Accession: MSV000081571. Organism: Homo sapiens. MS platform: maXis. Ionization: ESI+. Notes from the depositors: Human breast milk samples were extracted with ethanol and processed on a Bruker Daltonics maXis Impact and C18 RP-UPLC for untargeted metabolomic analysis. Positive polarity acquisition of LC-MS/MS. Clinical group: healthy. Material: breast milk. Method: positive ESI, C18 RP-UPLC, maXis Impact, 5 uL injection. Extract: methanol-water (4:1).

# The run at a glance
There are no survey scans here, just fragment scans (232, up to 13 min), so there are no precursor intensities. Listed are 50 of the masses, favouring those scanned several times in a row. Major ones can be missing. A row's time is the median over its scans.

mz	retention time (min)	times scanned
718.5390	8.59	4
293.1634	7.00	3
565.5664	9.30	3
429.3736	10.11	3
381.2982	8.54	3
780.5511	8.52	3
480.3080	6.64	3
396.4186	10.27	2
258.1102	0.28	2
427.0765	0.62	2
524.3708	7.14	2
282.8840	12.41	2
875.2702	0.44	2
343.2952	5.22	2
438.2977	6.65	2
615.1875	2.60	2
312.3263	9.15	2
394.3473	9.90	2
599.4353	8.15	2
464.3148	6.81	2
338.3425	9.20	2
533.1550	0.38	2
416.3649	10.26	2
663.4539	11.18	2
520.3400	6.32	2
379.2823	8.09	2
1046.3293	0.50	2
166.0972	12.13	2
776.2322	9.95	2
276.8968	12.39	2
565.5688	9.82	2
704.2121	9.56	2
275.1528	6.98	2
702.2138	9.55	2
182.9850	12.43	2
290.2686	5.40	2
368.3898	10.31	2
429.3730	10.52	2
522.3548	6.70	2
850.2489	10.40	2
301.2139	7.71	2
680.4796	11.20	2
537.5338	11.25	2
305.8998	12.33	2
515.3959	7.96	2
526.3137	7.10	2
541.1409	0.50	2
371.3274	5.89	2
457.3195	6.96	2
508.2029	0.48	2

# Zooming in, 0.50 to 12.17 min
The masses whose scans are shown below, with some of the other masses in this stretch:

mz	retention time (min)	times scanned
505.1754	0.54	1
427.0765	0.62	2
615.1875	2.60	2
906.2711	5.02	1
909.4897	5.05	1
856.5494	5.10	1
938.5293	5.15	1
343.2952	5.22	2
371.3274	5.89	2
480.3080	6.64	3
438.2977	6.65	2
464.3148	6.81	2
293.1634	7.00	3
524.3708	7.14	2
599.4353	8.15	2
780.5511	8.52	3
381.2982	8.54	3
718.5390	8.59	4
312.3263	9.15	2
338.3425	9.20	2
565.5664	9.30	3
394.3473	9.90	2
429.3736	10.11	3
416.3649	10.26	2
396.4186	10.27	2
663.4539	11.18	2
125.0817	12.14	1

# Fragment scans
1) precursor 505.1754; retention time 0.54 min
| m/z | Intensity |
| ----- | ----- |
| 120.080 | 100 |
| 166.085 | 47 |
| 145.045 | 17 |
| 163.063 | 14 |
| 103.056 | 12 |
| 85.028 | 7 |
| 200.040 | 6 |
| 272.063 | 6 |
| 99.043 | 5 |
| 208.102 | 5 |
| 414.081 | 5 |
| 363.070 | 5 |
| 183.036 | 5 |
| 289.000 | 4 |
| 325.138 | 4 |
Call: Small ions: 120.080 C8H10N+, 85.028 C4H5O2+. Commonly read as 120.080 (phenylalanine immonium), though other structures fit. No confident formula. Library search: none.

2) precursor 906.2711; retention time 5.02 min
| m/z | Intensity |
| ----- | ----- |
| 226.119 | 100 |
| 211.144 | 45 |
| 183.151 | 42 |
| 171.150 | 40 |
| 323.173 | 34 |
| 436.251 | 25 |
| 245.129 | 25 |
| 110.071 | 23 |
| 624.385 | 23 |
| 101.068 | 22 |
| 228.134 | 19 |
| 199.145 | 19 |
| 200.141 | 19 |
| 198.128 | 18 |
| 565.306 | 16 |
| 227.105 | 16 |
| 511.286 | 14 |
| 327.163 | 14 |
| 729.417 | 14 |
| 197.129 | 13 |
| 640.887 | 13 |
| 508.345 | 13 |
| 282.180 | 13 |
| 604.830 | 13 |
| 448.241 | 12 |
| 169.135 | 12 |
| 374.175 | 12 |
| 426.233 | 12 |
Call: Small ions: 171.150 C9H19N2O+, 110.071 C5H8N3+. Commonly read as 110.071 (histidine immonium), though other structures fit. No confident formula. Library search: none.

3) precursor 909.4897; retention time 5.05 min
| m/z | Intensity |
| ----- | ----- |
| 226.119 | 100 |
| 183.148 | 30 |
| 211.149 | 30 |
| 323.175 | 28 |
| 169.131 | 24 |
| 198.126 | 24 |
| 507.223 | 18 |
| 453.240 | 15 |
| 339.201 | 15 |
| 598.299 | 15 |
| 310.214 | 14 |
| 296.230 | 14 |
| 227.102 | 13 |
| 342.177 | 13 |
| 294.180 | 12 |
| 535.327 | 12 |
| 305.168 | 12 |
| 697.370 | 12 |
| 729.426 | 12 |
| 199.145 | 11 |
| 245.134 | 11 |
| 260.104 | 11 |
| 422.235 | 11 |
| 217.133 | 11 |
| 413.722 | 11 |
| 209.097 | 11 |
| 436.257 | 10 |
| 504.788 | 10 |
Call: Losses from the precursor: C6H12O6 to 729.426. No confident formula. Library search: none.

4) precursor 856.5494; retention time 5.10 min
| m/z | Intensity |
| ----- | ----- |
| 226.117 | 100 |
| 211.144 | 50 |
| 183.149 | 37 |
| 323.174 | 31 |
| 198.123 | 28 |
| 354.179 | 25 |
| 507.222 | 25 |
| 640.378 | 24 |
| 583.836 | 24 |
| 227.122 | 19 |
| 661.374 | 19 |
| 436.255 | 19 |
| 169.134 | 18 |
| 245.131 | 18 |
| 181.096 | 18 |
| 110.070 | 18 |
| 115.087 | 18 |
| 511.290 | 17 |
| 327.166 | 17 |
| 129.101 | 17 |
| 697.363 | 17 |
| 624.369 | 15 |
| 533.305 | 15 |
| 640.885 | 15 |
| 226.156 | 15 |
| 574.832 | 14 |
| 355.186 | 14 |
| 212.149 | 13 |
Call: Small ions: 169.134 C9H17N2O+, 115.087 C5H11N2O+. No confident formula. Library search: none.

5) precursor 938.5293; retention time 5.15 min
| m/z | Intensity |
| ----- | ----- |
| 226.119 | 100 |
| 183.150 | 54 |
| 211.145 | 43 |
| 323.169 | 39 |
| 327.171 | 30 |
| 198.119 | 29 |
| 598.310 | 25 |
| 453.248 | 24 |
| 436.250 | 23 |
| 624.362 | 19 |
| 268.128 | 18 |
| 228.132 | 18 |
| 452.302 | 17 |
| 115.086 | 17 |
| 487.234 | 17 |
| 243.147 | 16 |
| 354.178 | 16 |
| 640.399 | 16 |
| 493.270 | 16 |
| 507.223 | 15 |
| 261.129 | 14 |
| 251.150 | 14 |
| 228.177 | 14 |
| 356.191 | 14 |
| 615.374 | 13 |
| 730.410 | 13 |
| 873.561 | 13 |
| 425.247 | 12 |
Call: Small ions: 115.086 C5H11N2O+. No confident formula. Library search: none.

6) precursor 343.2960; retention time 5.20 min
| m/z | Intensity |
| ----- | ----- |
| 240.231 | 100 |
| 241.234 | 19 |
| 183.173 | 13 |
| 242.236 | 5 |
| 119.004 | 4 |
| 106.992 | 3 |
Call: The ion is C19H39N2O3+. This scan alone may not settle the call.

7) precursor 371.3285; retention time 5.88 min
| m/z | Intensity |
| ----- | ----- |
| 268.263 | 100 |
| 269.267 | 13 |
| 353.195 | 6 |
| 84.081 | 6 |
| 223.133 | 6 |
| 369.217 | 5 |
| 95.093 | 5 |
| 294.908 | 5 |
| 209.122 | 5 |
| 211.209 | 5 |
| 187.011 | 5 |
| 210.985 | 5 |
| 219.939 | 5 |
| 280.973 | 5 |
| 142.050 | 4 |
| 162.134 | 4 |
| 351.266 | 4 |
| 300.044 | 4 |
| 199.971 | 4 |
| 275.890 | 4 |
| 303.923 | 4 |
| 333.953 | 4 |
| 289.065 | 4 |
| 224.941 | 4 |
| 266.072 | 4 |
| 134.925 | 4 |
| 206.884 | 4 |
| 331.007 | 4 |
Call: Tentative composition C21H43N2O3+. This scan alone may not settle the call. Confidence 0.77.
Fragment ions:
  84.081: C5H10N+
  142.050: C6H8NO3+
  268.263: C17H34NO+

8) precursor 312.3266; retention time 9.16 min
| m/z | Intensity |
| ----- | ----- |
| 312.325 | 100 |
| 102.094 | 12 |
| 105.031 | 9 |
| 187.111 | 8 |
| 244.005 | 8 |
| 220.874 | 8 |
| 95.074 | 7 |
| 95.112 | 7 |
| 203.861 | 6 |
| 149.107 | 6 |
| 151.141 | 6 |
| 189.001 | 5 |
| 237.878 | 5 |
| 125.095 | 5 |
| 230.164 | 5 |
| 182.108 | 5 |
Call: Tentative composition C20H42NO+. This scan alone may not settle the call.

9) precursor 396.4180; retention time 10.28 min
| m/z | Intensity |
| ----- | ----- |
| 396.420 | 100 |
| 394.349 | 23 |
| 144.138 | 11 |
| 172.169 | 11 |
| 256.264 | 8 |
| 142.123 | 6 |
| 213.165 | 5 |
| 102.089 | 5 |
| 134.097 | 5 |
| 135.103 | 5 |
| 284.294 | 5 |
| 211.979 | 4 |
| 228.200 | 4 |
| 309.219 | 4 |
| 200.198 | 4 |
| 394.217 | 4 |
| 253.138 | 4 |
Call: Tentative composition C26H54NO+. This scan alone may not settle the call.

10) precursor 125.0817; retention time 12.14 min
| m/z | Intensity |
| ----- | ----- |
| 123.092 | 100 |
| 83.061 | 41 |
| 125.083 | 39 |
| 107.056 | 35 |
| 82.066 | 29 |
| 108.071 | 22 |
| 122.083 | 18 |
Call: Tentative composition C5H9N4+.

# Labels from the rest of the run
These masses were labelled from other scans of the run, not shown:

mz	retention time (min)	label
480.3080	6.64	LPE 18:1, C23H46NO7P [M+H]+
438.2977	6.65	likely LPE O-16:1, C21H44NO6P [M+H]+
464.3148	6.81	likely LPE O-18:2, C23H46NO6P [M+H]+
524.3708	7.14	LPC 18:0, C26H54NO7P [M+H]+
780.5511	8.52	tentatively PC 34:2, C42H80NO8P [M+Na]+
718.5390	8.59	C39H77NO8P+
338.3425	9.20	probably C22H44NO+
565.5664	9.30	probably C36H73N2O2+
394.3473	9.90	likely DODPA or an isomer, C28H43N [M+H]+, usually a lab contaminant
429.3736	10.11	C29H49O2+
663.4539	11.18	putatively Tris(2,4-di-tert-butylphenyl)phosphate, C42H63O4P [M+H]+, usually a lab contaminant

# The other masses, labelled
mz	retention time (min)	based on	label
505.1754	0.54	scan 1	unknown
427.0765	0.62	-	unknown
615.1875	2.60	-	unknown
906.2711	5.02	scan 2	unknown
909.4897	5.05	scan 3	unknown
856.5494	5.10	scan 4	unknown
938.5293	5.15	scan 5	unknown
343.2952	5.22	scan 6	probably C19H39N2O3+
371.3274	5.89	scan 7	tentatively C21H43N2O3+
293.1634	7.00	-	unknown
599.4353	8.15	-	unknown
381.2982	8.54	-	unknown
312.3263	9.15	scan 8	tentatively C20H42NO+
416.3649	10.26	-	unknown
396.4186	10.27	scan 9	tentatively C26H54NO+
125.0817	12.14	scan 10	tentatively C5H9N4+